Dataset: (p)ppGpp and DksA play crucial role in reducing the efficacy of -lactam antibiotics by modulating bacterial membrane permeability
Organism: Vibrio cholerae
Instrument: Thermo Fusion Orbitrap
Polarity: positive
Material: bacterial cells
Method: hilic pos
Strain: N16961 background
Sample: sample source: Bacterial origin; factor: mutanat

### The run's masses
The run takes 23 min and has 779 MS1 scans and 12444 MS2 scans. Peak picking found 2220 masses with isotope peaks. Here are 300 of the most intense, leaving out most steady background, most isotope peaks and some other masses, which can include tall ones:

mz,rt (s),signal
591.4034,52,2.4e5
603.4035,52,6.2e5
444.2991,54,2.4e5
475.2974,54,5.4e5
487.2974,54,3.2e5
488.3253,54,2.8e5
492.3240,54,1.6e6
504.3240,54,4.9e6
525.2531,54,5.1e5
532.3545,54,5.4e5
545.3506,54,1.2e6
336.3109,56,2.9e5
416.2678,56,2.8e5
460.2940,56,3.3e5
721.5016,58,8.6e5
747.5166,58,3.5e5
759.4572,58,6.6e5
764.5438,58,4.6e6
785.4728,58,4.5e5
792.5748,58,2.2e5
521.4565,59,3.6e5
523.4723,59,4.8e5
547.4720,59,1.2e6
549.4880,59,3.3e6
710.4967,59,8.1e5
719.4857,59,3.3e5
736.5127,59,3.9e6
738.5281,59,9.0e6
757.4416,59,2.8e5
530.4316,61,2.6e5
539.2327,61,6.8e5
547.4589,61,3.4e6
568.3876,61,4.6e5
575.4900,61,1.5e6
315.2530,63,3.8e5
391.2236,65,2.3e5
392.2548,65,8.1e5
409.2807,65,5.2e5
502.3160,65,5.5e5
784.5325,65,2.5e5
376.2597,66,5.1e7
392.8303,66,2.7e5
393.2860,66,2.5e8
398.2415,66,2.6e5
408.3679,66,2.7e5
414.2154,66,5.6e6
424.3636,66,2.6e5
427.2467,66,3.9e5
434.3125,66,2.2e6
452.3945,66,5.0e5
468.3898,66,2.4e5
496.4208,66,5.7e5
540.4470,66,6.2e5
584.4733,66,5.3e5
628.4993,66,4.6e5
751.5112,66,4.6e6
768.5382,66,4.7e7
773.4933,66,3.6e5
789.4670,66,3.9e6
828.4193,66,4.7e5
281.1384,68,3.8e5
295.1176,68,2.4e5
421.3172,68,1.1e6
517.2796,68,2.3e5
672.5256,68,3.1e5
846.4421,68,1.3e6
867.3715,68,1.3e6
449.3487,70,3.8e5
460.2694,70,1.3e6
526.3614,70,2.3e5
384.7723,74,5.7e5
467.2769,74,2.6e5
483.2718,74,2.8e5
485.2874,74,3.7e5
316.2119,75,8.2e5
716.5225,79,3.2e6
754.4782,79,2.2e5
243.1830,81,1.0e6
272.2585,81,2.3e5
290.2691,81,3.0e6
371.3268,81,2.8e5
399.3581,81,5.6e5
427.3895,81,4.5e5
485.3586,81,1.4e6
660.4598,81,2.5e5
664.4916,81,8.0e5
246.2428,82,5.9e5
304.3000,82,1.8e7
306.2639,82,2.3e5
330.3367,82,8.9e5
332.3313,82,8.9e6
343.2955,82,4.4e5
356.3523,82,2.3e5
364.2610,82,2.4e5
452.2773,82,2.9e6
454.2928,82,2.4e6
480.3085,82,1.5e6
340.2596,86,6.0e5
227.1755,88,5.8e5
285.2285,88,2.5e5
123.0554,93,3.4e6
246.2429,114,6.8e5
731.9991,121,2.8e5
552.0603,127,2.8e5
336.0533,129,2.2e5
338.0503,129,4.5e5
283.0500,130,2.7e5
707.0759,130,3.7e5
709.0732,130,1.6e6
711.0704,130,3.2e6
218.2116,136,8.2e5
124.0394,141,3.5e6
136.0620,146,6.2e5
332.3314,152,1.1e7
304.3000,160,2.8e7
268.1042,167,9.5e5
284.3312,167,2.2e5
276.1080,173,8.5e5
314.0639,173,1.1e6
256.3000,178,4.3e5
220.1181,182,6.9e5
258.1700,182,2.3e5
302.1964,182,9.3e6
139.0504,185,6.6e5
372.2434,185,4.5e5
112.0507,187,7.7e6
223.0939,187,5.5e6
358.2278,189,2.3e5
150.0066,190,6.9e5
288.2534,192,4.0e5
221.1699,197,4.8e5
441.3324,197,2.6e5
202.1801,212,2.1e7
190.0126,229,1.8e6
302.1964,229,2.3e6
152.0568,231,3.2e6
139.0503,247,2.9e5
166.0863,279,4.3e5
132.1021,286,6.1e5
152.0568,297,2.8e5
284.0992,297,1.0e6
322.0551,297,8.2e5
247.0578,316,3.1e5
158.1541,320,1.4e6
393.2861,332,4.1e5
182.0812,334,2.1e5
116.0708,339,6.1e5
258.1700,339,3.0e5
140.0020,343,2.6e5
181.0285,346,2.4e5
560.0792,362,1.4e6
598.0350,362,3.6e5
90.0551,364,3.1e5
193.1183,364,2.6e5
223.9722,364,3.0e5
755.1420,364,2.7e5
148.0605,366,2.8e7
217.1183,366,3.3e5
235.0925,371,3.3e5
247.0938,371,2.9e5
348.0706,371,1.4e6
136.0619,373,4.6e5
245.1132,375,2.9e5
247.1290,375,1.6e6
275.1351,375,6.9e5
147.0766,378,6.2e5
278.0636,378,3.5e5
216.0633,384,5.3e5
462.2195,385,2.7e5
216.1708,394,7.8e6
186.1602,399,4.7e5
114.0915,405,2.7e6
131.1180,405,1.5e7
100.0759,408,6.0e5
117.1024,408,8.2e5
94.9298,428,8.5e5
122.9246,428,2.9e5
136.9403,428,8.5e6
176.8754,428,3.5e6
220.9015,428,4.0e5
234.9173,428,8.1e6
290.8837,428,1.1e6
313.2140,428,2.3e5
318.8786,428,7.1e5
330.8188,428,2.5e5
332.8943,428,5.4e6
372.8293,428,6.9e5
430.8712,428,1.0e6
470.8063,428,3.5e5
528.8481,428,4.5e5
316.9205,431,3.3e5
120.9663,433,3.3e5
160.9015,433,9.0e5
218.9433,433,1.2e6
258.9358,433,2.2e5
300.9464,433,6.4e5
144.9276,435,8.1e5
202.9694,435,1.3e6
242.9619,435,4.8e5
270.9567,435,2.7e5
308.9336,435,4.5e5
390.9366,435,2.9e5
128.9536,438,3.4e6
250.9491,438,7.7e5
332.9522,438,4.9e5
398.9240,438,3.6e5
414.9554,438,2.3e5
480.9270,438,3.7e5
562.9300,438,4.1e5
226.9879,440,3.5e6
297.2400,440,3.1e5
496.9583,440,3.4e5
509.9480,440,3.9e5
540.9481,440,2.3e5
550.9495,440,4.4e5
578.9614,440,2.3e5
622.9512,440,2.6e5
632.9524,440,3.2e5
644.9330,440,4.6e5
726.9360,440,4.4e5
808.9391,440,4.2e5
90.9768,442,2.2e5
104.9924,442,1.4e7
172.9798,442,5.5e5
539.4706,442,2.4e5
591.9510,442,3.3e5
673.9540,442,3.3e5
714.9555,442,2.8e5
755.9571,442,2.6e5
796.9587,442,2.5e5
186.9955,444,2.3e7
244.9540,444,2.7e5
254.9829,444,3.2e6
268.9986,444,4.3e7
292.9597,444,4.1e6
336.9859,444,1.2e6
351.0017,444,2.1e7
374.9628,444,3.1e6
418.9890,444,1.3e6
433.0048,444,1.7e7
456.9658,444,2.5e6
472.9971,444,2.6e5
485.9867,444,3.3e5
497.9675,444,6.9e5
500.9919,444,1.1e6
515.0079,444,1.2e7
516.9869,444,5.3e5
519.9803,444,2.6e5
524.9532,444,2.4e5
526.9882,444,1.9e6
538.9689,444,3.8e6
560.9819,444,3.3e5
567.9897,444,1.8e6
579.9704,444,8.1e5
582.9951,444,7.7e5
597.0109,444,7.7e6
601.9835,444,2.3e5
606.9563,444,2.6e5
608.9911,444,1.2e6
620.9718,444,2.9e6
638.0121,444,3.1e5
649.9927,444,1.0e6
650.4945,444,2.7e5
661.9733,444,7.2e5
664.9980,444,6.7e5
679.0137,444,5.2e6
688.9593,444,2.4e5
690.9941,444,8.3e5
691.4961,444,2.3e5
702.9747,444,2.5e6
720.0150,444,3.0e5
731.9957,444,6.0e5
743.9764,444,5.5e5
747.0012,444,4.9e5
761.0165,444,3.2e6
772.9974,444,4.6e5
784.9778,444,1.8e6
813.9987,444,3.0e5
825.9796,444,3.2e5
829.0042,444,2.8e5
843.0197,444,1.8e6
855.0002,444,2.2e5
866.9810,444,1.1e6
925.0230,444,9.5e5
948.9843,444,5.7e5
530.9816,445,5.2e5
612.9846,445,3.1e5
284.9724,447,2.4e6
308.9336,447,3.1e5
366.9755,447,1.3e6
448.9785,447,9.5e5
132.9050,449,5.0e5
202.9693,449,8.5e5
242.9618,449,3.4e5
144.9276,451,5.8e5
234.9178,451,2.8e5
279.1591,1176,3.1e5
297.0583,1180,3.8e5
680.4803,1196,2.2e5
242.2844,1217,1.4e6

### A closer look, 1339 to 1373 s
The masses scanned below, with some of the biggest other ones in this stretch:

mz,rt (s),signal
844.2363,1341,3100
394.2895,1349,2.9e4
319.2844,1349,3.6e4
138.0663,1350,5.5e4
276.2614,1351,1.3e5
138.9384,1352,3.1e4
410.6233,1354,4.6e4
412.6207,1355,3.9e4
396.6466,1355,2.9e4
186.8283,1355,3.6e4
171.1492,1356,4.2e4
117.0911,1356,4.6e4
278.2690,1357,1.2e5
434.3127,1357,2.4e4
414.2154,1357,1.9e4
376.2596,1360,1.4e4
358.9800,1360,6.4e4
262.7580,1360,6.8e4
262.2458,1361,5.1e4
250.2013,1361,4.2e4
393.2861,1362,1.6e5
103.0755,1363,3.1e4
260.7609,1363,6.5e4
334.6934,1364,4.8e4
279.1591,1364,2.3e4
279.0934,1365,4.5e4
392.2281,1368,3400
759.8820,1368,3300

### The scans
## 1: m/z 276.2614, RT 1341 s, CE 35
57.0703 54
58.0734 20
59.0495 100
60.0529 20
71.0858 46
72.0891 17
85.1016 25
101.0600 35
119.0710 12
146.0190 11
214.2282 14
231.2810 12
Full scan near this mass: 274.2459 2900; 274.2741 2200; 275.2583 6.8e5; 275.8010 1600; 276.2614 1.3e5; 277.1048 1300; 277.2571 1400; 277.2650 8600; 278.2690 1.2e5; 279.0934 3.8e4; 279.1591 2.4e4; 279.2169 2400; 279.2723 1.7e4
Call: Likely formula C16H34O3 ([M+H]+, ion C16H35O3+). The selected precursor is its M+1 isotope peak.

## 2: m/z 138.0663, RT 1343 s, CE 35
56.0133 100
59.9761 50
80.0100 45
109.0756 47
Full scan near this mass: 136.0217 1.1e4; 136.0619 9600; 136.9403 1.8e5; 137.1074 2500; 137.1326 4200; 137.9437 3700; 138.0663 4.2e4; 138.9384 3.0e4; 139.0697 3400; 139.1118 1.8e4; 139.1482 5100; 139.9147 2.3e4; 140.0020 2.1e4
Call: The ion is C6H8N3O+. Some main peaks are unassigned, so the spectrum may be mixed.

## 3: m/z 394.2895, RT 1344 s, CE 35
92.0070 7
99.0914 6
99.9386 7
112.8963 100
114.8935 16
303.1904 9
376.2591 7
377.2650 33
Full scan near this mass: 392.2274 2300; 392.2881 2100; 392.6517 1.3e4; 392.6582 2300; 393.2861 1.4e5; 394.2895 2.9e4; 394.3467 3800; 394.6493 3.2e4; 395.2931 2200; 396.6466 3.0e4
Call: Ion formula probably C21H37N4O3+. The selected precursor is its M+1 isotope peak. The spectrum may be mixed.

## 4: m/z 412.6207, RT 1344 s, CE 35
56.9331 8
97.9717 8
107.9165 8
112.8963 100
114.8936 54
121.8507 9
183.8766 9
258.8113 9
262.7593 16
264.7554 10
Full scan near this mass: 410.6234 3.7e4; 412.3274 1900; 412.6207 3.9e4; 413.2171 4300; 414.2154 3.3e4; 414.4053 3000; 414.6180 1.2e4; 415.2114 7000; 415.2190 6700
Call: Reads as inorganic or metal-containing ion. This scan alone may not settle the call.

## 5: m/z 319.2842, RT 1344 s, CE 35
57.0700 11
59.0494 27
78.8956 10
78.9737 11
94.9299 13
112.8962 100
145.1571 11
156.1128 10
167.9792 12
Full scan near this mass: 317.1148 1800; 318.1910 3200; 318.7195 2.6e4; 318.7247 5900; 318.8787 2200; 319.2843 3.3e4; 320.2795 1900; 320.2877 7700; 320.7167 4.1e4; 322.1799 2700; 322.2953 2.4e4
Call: Unknown. The spectrum may be mixed.

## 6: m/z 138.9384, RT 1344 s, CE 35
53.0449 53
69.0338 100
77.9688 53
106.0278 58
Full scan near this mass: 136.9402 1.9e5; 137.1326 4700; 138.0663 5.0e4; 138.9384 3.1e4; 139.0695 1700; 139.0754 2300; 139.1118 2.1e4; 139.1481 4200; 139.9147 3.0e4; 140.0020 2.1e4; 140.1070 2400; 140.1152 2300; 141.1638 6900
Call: Ion formula probably C4HClNaS+. This scan alone may not settle the call. Some main peaks are unassigned, so the spectrum may be mixed. The spectrum may be mixed.

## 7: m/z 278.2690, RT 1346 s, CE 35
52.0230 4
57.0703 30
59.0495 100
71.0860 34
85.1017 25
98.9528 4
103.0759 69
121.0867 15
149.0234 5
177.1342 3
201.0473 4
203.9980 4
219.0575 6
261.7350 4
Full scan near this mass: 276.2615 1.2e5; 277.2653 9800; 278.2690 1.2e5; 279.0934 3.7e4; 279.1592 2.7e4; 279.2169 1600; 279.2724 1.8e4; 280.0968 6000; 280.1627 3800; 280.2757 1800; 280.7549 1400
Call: Tentatively 1-[2-(2-methoxyethoxy)ethoxy]decane, CCCCCCCCCCOCCOCCOC or a related isomer (C15H32O3, [M+NH4]+). Likely class: Organooxygen compounds.
Fragment ions: 121.0867 = C5H13O3+; 103.0759 = C5H11O2+; 85.1017 = C6H13+; 71.0860 = C5H11+; 59.0495 = C3H7O+; 57.0703 = C4H9+

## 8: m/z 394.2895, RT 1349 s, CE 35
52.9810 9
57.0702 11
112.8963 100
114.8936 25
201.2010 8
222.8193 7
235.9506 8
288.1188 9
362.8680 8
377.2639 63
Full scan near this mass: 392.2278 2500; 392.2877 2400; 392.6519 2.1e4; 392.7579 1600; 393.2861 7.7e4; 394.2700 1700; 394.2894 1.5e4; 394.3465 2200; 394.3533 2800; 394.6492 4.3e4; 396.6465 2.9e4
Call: Ion formula probably C21H37N4O3+. The selected precursor is its M+1 isotope peak. The spectrum may be mixed.

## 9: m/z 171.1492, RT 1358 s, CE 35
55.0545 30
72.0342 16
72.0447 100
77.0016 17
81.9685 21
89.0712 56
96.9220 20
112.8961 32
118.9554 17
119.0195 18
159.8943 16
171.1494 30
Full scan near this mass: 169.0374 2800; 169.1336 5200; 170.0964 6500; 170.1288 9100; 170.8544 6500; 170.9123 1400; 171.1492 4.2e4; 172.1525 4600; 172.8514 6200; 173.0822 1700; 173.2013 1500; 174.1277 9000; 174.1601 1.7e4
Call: [M+H]+ of C9H18N2O; best candidate, uncertain: 3-Cyclohexyl-1,1-dimethylurea, CN(C)C(=O)NC1CCCCC1. This scan alone may not settle the call.
Candidates for C9H18N2O [M+H]+, with the chance of each: 3-Cyclohexyl-1,1-dimethylurea, CN(C)C(=O)NC1CCCCC1 (0.51); other (0.49)
Fragment ions: 171.1494 = precursor; 89.0712 = C3H9N2O+ (C6H10 lost); 72.0447 = C3H6NO+ (C6H13N lost); 55.0545 = C4H7+

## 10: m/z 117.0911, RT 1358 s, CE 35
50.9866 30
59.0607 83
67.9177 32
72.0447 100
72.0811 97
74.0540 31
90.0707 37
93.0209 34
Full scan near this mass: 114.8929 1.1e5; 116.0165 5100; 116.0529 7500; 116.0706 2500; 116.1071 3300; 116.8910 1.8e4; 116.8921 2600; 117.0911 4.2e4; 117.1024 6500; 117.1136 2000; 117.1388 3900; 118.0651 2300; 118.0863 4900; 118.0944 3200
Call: Ion formula probably C6H13O2+. May be an in-source fragment. Some main peaks are unassigned, so the spectrum may be mixed.

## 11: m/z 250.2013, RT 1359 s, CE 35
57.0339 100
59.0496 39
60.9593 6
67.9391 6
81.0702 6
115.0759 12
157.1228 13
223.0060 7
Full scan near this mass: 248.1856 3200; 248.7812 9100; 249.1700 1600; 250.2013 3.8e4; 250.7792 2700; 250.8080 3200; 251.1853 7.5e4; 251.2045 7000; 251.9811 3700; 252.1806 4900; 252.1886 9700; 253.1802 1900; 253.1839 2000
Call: Ion formula probably C12H28NO4+.
Candidates for C12H24O4 [M+NH4]+, with the chance of each: C=CCOCC(C)OCC(C)OCC(C)O (0.31); 2-[2-(2-prop-2-enoxypropoxy)propoxy]propan-1-ol, C=CCOC(C)COC(C)COC(C)CO (0.05); other (0.64)
Fragment ions: 157.1228 = C9H17O2+; 115.0759 = C6H11O2+; 81.0702 = C6H9+; 59.0496 = C3H7O+; 57.0339 = C3H5O+

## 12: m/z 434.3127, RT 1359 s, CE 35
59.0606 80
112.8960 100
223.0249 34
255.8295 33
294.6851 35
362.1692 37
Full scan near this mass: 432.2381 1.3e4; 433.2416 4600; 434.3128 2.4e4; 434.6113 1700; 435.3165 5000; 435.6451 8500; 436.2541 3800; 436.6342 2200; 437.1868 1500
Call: Ion formula probably C23H40N5O3+. Another ion of the same compound would help confirm this. Some main peaks are unassigned, so the spectrum may be mixed.

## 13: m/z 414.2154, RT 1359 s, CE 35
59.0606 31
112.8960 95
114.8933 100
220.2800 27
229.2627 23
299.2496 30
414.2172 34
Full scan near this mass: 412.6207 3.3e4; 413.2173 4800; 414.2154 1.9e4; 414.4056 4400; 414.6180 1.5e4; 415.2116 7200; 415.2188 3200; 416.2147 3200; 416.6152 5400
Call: Ion formula probably C21H33KN3O3+. Another ion of the same compound would help confirm this. Some main peaks are unassigned, so the spectrum may be mixed. The spectrum may be mixed.

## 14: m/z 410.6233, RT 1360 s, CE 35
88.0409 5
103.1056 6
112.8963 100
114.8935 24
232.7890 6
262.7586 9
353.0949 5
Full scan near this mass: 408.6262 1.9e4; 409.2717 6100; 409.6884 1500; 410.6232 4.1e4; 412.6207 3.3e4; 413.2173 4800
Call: Reads as inorganic or metal-containing ion. This scan alone may not settle the call.

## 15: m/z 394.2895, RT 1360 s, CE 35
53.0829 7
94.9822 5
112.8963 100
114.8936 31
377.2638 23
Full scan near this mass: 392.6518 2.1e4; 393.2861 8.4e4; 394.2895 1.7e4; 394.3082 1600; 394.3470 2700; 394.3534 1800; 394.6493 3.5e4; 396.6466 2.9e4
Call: Ion formula probably C21H37N4O3+. The selected precursor is its M+1 isotope peak. The spectrum may be mixed.

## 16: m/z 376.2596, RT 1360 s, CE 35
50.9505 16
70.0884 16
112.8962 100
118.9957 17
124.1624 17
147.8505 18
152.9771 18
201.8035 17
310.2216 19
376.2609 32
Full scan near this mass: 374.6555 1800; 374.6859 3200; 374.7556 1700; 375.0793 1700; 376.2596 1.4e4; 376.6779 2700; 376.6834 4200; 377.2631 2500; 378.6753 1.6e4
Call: Ion formula probably C21H34N3O3+. Another ion of the same compound would help confirm this. Some main peaks are unassigned, so the spectrum may be mixed.

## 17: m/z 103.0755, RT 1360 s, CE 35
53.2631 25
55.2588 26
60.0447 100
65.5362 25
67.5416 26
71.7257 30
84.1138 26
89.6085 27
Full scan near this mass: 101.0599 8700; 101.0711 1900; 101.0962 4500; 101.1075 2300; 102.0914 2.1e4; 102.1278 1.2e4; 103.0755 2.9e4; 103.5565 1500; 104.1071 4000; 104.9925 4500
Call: Ion formula probably C5H11O2+. Some main peaks are unassigned, so the spectrum may be mixed.

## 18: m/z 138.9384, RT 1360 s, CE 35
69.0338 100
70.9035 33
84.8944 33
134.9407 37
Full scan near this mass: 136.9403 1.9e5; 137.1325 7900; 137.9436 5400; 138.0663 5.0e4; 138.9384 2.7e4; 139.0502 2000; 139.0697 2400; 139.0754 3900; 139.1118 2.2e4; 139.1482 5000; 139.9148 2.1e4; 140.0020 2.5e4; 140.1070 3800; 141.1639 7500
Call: Ion formula probably C4HClNaS+. This scan alone may not settle the call. Some main peaks are unassigned, so the spectrum may be mixed. The spectrum may be mixed.

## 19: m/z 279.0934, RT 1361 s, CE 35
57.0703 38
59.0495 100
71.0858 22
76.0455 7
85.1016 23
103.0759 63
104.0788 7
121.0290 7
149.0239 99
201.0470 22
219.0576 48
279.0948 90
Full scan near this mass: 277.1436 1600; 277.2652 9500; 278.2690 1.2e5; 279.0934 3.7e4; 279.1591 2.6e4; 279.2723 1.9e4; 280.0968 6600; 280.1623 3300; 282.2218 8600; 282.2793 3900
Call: Ion formula probably C18H16OP+. The spectrum may be mixed.

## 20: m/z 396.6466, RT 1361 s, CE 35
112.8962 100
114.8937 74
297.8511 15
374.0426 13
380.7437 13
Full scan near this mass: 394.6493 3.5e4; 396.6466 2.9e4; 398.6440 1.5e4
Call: Reads as inorganic or metal-containing ion.

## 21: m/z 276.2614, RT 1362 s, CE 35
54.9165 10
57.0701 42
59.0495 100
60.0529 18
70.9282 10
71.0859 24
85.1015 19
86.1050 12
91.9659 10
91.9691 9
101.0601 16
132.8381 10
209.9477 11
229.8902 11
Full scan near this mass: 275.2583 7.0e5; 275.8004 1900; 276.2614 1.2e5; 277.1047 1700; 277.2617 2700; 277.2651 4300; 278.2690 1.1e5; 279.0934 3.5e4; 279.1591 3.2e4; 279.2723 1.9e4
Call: Likely formula C16H34O3 ([M+H]+, ion C16H35O3+). The selected precursor is its M+1 isotope peak.

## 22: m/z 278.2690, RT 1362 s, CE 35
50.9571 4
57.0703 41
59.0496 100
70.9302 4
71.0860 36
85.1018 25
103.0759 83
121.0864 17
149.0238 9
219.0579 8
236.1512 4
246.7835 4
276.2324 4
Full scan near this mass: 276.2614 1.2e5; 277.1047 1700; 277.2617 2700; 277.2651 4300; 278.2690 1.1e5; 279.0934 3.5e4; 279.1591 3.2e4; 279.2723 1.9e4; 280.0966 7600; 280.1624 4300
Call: Tentatively 1-[2-(2-methoxyethoxy)ethoxy]decane, CCCCCCCCCCOCCOCCOC or a related isomer (C15H32O3, [M+NH4]+). Likely class: Organooxygen compounds.
Fragment ions: 121.0864 = C5H13O3+; 103.0759 = C5H11O2+; 85.1018 = C6H13+; 71.0860 = C5H11+; 59.0496 = C3H7O+; 57.0703 = C4H9+

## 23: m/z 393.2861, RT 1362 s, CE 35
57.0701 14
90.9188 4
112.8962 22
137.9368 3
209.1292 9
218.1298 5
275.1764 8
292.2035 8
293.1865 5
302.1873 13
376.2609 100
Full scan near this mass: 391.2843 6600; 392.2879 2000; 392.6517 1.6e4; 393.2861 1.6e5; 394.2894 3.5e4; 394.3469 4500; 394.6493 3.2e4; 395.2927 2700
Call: Tentatively CC(C)(C)C(=O)Nc1cc(NC(=O)C(C)(C)C)cc(NC(=O)C(C)(C)C)c1 or a related isomer (C21H33N3O3, [M+NH4]+). Likely class: Benzene and substituted derivatives.
Candidates for C21H33N3O3 [M+NH4]+, with the chance of each: CC(C)(C)C(=O)Nc1cc(NC(=O)C(C)(C)C)cc(NC(=O)C(C)(C)C)c1 (0.43); other (0.57)
Fragment ions: 376.2609 = C21H34N3O3+ (NH3 lost); 293.1865 = C16H25N2O3+; 292.2035 = C16H26N3O2+; 275.1764 = C16H23N2O2+; 218.1298 = C12H16N3O+; 209.1292 = C11H17N2O2+; 57.0701 = C4H9+

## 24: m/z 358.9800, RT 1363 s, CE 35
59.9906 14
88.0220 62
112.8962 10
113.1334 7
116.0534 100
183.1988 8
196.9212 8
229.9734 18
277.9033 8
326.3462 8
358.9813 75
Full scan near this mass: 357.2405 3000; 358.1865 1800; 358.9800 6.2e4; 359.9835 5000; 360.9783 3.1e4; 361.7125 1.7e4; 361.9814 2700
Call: Likely aluminium adduct ion: AlC15H8O7S+.

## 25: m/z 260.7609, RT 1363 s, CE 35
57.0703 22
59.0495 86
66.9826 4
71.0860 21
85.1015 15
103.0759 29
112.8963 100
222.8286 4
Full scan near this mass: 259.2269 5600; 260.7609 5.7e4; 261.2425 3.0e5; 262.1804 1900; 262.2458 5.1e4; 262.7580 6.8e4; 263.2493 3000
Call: No annotation. The spectrum may be mixed.

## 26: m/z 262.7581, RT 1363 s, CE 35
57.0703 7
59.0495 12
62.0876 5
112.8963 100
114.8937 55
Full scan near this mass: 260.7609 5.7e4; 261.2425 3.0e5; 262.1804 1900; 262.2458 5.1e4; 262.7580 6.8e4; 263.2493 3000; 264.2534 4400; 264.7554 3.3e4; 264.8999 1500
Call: No annotation.

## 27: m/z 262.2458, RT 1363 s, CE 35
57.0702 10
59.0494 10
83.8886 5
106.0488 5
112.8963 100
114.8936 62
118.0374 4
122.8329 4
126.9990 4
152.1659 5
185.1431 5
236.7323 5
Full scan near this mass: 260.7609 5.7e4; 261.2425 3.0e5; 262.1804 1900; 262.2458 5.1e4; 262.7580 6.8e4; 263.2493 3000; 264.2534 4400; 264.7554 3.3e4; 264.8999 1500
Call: The ion is C15H33O3+. The selected precursor is its M+1 isotope peak. The spectrum may be mixed.

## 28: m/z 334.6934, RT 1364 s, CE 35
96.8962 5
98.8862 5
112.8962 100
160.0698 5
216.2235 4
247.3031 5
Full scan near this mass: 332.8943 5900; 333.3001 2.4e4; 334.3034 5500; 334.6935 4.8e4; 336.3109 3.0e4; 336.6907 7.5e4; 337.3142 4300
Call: Reads as inorganic or metal-containing ion.

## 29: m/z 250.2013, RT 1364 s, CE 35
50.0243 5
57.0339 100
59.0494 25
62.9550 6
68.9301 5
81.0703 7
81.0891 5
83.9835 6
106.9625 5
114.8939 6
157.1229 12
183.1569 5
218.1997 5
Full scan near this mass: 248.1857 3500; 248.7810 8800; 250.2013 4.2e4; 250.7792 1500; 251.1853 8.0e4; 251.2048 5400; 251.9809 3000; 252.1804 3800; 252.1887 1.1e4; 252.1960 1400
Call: Likely formula C12H24O4 ([M+NH4]+, ion C12H28NO4+).
Candidates for C12H24O4 [M+NH4]+, with the chance of each: C=CCOCC(C)OCC(C)OCC(C)O (0.25); 2-[2-(2-prop-2-enoxypropoxy)propoxy]propan-1-ol, C=CCOC(C)COC(C)COC(C)CO (0.10); other (0.65)
Fragment ions: 157.1229 = C9H17O2+; 81.0703 = C6H9+; 59.0494 = C3H7O+; 57.0339 = C3H5O+

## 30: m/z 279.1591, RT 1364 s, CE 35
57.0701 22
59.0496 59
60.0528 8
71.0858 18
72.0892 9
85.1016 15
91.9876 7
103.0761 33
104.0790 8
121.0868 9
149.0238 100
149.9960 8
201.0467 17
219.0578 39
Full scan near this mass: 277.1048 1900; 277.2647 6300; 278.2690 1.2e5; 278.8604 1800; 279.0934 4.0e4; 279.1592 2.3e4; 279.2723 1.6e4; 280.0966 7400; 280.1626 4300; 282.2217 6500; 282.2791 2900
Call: Likely formula C16H22O4 ([M+H]+, ion C16H23O4+). Likely class: Benzene and substituted derivatives. The spectrum may be mixed.
Candidates for C16H22O4 [M+H]+, with the chance of each: Dibutyl phthalate, CCCCOC(=O)c1ccccc1C(=O)OCCCC (0.05); Octyl hydrogen phthalate, CCCCCCCCOC(=O)c1ccccc1C(=O)O (0.05); Diisobutyl phthalate, CC(C)COC(=O)c1ccccc1C(=O)OCC(C)C (0.04); other (0.86)
Fragment ions: 149.0238 = C8H5O3+; 121.0868 = C5H13O3+; 103.0761 = C5H11O2+; 85.1016 = C6H13+; 71.0858 = C5H11+; 59.0496 = C3H7O+; 57.0701 = C4H9+

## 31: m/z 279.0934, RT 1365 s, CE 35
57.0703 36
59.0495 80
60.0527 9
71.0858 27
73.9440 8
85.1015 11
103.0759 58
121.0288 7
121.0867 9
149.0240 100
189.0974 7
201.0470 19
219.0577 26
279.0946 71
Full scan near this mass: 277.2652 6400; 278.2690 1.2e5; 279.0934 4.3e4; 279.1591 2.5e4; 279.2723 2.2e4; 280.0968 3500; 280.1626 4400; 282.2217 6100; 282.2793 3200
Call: Ion formula probably C18H16OP+. The spectrum may be mixed.

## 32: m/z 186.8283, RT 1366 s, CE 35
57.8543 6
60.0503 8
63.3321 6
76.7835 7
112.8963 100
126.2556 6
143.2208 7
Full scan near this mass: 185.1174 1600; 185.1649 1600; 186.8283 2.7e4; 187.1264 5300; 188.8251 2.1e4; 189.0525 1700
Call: Reads as inorganic or metal-containing ion. This scan alone may not settle the call.

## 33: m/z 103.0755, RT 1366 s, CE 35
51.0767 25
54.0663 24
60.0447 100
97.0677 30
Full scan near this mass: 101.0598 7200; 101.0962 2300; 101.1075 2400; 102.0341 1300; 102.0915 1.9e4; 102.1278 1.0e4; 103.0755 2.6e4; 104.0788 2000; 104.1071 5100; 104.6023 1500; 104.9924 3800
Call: Likely formula C5H10O2 ([M+H]+, ion C5H11O2+). Some main peaks are unassigned, so the spectrum may be mixed.

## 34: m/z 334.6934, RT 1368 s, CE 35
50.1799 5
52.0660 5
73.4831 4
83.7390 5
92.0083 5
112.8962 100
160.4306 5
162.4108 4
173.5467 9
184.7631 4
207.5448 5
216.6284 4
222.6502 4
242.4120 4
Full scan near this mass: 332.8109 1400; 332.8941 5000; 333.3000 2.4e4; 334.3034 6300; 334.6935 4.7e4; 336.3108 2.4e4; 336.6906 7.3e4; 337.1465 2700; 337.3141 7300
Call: Reads as inorganic or metal-containing ion. This scan alone may not settle the call.

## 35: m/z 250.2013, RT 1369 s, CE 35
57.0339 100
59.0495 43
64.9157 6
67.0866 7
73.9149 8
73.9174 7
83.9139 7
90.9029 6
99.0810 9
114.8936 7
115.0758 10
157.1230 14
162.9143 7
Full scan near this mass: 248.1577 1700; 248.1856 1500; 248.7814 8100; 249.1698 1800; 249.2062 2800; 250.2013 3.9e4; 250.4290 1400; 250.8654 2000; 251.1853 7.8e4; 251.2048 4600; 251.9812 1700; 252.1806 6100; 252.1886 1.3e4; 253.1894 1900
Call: Ion formula probably C12H28NO4+.
Candidates for C12H24O4 [M+NH4]+, with the chance of each: C=CCOCC(C)OCC(C)OCC(C)O (0.31); 2-[2-(2-prop-2-enoxypropoxy)propoxy]propan-1-ol, C=CCOC(C)COC(C)COC(C)CO (0.05); other (0.64)
Fragment ions: 157.1230 = C9H17O2+; 115.0758 = C6H11O2+; 99.0810 = C6H11O+; 59.0495 = C3H7O+; 57.0339 = C3H5O+

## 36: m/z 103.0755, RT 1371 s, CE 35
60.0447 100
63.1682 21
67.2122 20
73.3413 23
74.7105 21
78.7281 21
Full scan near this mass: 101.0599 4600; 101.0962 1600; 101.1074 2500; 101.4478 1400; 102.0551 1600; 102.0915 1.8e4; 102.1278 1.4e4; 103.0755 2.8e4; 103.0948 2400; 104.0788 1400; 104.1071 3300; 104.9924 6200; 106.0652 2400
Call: The ion is C5H11O2+. This scan alone may not settle the call. Some main peaks are unassigned, so the spectrum may be mixed.

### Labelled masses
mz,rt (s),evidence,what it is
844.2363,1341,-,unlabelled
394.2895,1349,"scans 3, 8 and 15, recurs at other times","perhaps an isotope peak of C21H37N4O3+ (perhaps background, or a peak's tail)"
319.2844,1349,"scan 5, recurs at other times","unlabelled (perhaps background, or a peak's tail)"
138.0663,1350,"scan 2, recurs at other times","probably C6H8N3O+ (the spectrum may be mixed) (perhaps background, or a peak's tail)"
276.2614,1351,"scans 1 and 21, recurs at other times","perhaps an isotope peak of C16H35O3+ (perhaps background, or a peak's tail)"
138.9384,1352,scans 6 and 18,tentatively C4HClNaS+ (the spectrum may be mixed)
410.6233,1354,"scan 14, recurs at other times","probably an inorganic or metal-containing ion (perhaps background, or a peak's tail)"
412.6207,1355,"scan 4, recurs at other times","probably an inorganic or metal-containing ion (perhaps background, or a peak's tail)"
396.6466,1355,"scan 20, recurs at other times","probably an inorganic or metal-containing ion (perhaps background, or a peak's tail)"
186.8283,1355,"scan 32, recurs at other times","probably an inorganic or metal-containing ion (perhaps background, or a peak's tail)"
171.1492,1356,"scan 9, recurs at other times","tentatively 3-Cyclohexyl-1,1-dimethylurea, C9H18N2O [M+H]+ (perhaps background, or a peak's tail)"
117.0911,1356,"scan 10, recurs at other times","tentatively C6H13O2+ (the spectrum may be mixed) (perhaps background, or a peak's tail)"
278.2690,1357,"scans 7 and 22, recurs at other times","tentatively 1-[2-(2-methoxyethoxy)ethoxy]decane or an isomer, C15H32O3 [M+NH4]+, usually a lab contaminant (perhaps background, or a peak's tail)"
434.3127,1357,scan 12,tentatively C23H40N5O3+ (the spectrum may be mixed)
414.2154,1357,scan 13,tentatively C21H33KN3O3+ (the spectrum may be mixed)
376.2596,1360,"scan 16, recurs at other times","tentatively C21H34N3O3+ (the spectrum may be mixed) (perhaps background, or a peak's tail)"
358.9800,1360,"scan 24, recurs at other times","probably an aluminium adduct ion (perhaps background, or a peak's tail)"
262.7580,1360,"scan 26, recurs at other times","unlabelled (perhaps background, or a peak's tail)"
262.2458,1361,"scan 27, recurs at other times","perhaps an isotope peak of C15H33O3+ (perhaps background, or a peak's tail)"
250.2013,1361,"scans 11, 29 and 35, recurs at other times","probably C12H24O4 [M+NH4]+ (perhaps background, or a peak's tail)"
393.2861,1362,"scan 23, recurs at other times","tentatively CC(C)(C)C(=O)Nc1cc(NC(=O)C(C)(C)C)cc(NC(=O)C(C)(C)C)c1 or an isomer, C21H33N3O3 [M+NH4]+, usually a lab contaminant (perhaps background, or a peak's tail)"
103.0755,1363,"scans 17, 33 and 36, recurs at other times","probably C5H10O2 [M+H]+ (the spectrum may be mixed) (perhaps background, or a peak's tail)"
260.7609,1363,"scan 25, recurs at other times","unlabelled (perhaps background, or a peak's tail)"
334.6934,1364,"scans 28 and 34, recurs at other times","probably an inorganic or metal-containing ion (perhaps background, or a peak's tail)"
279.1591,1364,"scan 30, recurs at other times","probably C16H22O4 [M+H]+ (the spectrum may be mixed) (perhaps background, or a peak's tail)"
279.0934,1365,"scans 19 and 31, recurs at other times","tentatively C18H16OP+ (the spectrum may be mixed) (perhaps background, or a peak's tail)"
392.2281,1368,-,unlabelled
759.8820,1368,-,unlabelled